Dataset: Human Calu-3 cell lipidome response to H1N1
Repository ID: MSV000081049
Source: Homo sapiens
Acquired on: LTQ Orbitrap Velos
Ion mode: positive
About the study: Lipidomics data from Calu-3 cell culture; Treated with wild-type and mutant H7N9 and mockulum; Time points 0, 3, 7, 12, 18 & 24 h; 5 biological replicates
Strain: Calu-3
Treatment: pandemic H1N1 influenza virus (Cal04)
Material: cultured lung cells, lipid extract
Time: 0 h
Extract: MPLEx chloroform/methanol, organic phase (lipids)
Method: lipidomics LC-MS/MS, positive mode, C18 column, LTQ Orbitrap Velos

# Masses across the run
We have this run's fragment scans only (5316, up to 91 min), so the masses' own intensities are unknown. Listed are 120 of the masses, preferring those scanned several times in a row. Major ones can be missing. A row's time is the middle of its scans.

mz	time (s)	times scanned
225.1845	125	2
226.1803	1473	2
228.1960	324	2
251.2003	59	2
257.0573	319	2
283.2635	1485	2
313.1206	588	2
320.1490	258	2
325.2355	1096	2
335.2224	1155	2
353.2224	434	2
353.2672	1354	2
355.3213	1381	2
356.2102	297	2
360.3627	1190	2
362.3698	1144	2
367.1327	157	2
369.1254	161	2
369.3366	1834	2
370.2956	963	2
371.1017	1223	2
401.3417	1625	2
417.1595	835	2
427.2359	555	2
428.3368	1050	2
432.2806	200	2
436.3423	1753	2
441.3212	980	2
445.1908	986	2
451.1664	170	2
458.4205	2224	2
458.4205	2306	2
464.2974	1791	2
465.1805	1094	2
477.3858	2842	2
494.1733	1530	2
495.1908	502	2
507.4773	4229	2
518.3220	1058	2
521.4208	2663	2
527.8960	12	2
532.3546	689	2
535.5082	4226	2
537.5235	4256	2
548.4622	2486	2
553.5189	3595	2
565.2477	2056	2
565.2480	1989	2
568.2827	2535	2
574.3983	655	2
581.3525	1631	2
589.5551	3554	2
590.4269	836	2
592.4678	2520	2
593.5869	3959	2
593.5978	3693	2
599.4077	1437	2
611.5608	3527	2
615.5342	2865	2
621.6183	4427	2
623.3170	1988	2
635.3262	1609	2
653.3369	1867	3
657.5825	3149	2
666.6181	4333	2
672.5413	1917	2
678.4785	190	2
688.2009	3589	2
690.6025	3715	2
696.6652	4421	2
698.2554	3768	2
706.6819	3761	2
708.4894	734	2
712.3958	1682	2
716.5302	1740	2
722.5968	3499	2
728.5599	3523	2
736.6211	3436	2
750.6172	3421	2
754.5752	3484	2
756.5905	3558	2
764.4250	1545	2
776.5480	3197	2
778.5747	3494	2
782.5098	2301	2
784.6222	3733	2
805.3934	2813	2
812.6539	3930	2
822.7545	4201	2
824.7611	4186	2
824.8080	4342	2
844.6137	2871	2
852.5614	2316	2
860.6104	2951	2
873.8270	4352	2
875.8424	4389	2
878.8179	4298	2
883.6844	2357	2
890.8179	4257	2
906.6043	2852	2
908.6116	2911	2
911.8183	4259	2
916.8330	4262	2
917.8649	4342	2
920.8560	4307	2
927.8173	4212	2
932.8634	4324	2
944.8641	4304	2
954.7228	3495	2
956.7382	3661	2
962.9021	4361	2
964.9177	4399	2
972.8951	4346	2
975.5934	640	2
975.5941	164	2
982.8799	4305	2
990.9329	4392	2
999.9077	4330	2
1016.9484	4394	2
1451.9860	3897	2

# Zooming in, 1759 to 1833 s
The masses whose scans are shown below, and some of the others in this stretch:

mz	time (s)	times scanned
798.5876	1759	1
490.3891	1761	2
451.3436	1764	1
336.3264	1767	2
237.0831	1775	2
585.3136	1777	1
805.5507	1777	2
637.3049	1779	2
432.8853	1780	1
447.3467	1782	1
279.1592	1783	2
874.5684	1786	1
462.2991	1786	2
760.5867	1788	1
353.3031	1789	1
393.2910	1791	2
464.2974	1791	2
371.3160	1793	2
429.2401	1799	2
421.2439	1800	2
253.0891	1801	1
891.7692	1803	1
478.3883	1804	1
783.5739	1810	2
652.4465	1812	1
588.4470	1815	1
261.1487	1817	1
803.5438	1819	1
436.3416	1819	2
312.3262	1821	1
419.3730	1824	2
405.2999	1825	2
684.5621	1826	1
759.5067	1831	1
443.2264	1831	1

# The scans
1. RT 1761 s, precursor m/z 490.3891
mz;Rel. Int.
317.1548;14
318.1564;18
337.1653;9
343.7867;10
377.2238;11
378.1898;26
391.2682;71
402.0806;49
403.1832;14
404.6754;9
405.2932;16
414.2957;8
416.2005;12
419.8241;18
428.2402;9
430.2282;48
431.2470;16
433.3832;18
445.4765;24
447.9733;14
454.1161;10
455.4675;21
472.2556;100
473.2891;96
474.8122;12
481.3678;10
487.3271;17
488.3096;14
Tentative composition C30H52NO4+.

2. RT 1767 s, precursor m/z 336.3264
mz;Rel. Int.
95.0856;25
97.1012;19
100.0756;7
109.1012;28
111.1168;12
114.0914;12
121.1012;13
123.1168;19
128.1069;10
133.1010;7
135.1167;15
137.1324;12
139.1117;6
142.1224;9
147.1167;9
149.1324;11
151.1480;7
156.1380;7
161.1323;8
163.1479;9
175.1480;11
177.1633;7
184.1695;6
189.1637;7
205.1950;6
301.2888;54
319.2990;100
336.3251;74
Tentatively the lipid FA 22:2 amide (C22H41NO, [M+H]+).
Assigned peaks:
- 336.3251 C22H42NO+ (precursor)
- 319.2990 C22H39O+ (loss of NH3)
- 301.2888 C22H37+ (loss of H2O + NH3)
- 205.1950 C15H25+ (loss of C7H17NO)
- 184.1695 C11H22NO+ (loss of C11H20)
- 177.1633 C13H21+ (loss of C9H21NO)
- 175.1480 C13H19+
- 163.1479 C12H19+ (loss of C10H23NO)
- 161.1323 C12H17+
- 156.1380 C9H18NO+ (loss of C13H24)
- 151.1480 C11H19+ (loss of C11H23NO)
- 149.1324 C11H17+ (loss of C11H25NO)
- 147.1167 C11H15+
- 142.1224 C8H16NO+ (loss of C14H26)
- 139.1117 C9H15O+ (loss of C13H27N)
- 137.1324 C10H17+ (loss of C12H25NO)
- 135.1167 C10H15+
- 133.1010 C10H13+
- 128.1069 C7H14NO+
- 123.1168 C9H15+
- 121.1012 C9H13+
- 114.0914 C6H12NO+
- 111.1168 C8H15+
- 109.1012 C8H13+
- 100.0756 C5H10NO+
- 97.1012 C7H13+
- 95.0856 C7H11+

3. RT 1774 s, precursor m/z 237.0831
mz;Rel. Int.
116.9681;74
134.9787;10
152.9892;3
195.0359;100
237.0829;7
Likely inorganic or metal-containing ion.

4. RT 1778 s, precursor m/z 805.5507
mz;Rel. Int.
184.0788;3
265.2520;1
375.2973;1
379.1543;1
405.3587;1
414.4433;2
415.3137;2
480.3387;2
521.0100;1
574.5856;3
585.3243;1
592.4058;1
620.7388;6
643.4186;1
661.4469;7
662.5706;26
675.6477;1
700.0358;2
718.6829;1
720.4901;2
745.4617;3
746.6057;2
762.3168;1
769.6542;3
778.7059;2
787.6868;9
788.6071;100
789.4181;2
Tentative composition C45H78N2O8P+. This scan alone may not settle the call. Some main peaks are unassigned, so the spectrum may be mixed.

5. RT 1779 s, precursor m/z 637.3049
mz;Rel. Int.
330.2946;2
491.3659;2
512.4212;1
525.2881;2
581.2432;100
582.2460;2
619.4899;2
Tentatively CC(C)(C)c1ccc(OP2(=O)OCC3(CO2)COP(=O)(Oc2ccc(C(C)(C)C)cc2C(C)(C)C)OC3)c(C(C)(C)C)c1 (C33H50O8P2, [M+H]+). This scan alone may not settle the call.
Possible structures for C33H50O8P2 [M+H]+ (probability):
- CC(C)(C)c1ccc(OP2(=O)OCC3(CO2)COP(=O)(Oc2ccc(C(C)(C)C)cc2C(C)(C)C)OC3)c(C(C)(C)C)c1: 56%
- none of these: 44%
Assigned peaks:
- 581.2432 C29H43O8P2+ (loss of C4H8)

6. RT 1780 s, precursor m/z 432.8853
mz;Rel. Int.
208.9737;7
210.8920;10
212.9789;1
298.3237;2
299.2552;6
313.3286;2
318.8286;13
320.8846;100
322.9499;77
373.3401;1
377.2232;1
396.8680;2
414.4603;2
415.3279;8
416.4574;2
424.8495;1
Likely inorganic or metal-containing ion. This scan alone may not settle the call.

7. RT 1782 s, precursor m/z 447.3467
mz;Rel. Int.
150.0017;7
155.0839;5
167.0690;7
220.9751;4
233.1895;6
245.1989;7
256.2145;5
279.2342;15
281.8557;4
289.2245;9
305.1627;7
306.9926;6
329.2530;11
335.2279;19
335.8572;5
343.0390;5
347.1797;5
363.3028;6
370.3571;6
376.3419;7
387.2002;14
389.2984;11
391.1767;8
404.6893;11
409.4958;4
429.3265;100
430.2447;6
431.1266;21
Tentative composition C28H47O4+.

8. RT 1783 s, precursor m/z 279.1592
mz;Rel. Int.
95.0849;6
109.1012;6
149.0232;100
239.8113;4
[M+H]+ of C16H22O4; a weak lead is Dibutyl phthalate, CCCCOC(=O)c1ccccc1C(=O)OCCCC or something close to it.
Assigned peaks:
- 149.0232 C8H5O3+ (loss of C8H18O)
- 109.1012 C8H13+ (loss of C8H10O4)
- 95.0849 C7H11+ (loss of C9H12O4)

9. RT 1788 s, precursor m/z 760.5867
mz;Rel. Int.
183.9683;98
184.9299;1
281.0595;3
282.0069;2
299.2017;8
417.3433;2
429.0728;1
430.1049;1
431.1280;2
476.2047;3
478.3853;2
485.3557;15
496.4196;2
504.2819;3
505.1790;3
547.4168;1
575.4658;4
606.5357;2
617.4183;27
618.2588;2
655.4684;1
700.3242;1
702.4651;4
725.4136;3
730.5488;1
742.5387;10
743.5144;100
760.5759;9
Tentative composition C42H83NO8P+. This scan alone may not settle the call. Some main peaks are unassigned, so the spectrum may be mixed.

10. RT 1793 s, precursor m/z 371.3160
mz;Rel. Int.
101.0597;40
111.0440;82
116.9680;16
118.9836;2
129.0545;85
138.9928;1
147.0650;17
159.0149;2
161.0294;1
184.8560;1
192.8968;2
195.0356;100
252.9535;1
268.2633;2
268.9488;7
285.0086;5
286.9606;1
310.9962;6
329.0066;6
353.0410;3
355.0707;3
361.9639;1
Composition C22H43O4+; not identified further.
Assigned peaks:
- 147.0650 C6H11O4+
- 129.0545 C6H9O3+
- 111.0440 C6H7O2+
- 101.0597 C5H9O2+

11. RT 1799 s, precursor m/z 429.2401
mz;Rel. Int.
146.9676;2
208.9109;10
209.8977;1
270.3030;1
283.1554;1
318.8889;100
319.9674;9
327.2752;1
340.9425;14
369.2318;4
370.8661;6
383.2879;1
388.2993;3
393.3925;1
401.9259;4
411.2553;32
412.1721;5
Tentative composition C24H38KO4+. This ion alone may not settle the call. Some main peaks are unassigned, so the spectrum may be mixed.

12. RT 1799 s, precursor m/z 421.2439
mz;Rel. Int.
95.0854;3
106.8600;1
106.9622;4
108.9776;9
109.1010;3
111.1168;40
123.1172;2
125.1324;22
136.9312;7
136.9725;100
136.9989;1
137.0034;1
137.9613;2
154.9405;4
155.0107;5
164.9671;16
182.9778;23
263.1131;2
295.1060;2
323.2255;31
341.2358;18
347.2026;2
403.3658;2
Ion C21H41O4S2+, likely [M+H]+ of C21H40O4S2; structure open.
Assigned peaks:
- 323.2255 C16H35O4S+ (loss of C5H6S)
- 182.9778 C4H7O4S2+
- 164.9671 C4H5O3S2+
- 136.9725 C3H5O2S2+
- 125.1324 C9H17+
- 111.1168 C8H15+
- 108.9776 C2H5OS2+

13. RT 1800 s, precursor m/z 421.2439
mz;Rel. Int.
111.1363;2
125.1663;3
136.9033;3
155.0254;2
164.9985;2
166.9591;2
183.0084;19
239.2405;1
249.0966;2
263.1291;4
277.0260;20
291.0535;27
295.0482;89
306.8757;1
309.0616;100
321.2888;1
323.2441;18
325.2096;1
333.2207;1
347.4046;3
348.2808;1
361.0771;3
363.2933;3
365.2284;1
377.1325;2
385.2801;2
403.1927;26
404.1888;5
Composition C21H41O4S2+; not identified further. This scan alone may not settle the call. Some main peaks are unassigned, so the spectrum may be mixed.

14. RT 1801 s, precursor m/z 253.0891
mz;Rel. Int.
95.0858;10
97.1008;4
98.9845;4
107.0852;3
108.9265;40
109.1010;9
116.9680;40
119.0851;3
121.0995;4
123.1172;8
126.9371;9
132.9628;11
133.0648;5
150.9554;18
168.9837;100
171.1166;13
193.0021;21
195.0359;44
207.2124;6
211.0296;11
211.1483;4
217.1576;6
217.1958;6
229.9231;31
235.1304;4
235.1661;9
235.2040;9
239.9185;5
Small ions: 171.1166 C13H15+, 123.1172 C9H15+, 109.1010 C8H13+, 95.0858 C7H11+. No formula scored well. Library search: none.

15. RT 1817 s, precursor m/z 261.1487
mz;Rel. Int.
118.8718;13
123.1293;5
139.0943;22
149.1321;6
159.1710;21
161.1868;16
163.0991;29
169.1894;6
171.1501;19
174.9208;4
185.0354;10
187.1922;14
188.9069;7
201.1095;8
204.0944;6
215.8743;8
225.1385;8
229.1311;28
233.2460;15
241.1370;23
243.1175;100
Tentative composition C16H21O3+. This ion alone may not settle the call. Some main peaks are unassigned, so the spectrum may be mixed.

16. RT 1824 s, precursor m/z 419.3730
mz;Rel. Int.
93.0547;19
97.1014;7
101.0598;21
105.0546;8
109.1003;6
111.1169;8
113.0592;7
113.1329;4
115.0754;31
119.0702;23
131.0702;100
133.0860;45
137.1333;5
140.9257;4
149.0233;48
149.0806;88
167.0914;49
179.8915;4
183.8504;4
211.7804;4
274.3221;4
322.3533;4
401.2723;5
Ion C24H51O5+, likely [M+H]+ of C24H50O5; structure open.
Possible structures for C24H50O5 [M+H]+ (probability):
- CC(C)CCCCCCCCCCCCCCCOCC(O)COCC(O)CO: 17%
- CCCCCCC(C)CCCCCCCCCCOCC(O)COCC(O)CO: 10%
- 3-(2-hydroxy-3-octadecoxypropoxy)propane-1,2-diol, CCCCCCCCCCCCCCCCCCOCC(O)COCC(O)CO: 8%
- none of these: 65%
Assigned peaks:
- 167.0914 C6H15O5+
- 149.0806 C6H13O4+
- 137.1333 C10H17+
- 131.0702 C6H11O3+
- 119.0702 C5H11O3+
- 115.0754 C6H11O2+
- 113.1329 C8H17+
- 113.0592 C6H9O2+
- 111.1169 C8H15+
- 109.1003 C8H13+
- 105.0546 C4H9O3+
- 101.0598 C5H9O2+
- 97.1014 C7H13+
- 93.0547 C3H9O3+

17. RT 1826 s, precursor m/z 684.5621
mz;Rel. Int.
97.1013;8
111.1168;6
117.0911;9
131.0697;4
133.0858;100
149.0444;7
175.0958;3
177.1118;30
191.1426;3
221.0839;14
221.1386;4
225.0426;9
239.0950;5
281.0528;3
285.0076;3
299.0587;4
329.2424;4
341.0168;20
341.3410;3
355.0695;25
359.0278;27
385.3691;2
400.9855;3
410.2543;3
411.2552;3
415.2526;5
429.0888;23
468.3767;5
Likely siloxane background ion.

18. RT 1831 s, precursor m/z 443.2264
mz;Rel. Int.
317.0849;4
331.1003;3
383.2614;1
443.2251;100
Tentative composition C21H40NaO4S2+.
Possible structures for C21H40O4S2 [M+Na]+ (probability):
- CCCCCC(CC)COC(=O)CSSCC(=O)OCC(CC)CCCC (in silico): 10%
- none of these: 90%
Assigned peaks:
- 443.2251 C21H40NaO4S2+ (precursor)
- 331.1003 C13H24NaO4S2+ (loss of C8H16)
- 317.0849 C12H22NaO4S2+ (loss of C9H18)

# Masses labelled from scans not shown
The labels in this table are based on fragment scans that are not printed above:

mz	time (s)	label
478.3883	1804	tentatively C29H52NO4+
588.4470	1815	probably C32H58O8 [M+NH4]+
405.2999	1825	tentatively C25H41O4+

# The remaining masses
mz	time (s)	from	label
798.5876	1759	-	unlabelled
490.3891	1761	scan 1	tentatively C30H52NO4+
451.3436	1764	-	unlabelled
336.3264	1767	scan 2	tentatively FA 22:2 amide, C22H41NO [M+H]+, usually a lab contaminant
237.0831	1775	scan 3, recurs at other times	probably an inorganic or metal-containing ion (perhaps background, or a peak's tail)
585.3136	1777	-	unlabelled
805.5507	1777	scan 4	tentatively C45H78N2O8P+ (the spectrum may be mixed)
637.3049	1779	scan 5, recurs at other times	tentatively CC(C)(C)c1ccc(OP2(=O)OCC3(CO2)COP(=O)(Oc2ccc(C(C)(C)C)cc2C(C)(C)C)OC3)c(C(C)(C)C)c1, C33H50O8P2 [M+H]+, usually a lab contaminant (perhaps background, or a peak's tail)
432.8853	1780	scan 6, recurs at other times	probably an inorganic or metal-containing ion (perhaps background, or a peak's tail)
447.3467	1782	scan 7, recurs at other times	tentatively C28H47O4+ (perhaps background, or a peak's tail)
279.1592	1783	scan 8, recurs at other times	tentatively Dibutyl phthalate or an isomer, C16H22O4 [M+H]+, usually a lab contaminant (perhaps background, or a peak's tail)
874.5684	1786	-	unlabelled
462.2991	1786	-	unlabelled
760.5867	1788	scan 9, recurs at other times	tentatively C42H83NO8P+ (the spectrum may be mixed) (perhaps background, or a peak's tail)
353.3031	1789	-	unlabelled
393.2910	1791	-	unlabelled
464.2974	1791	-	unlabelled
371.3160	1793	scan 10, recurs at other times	C22H43O4+ (perhaps background, or a peak's tail)
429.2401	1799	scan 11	tentatively C24H38KO4+ (the spectrum may be mixed)
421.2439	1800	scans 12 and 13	probably C21H40O4S2 [M+H]+
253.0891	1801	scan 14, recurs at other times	unlabelled (perhaps background, or a peak's tail)
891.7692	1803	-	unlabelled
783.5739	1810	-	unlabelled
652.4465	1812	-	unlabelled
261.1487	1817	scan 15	tentatively C16H21O3+ (the spectrum may be mixed)
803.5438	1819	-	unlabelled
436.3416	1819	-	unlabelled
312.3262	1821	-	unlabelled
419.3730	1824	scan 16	probably C24H50O5 [M+H]+
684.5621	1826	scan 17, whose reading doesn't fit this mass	unlabelled
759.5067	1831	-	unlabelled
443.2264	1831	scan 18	tentatively C21H40NaO4S2+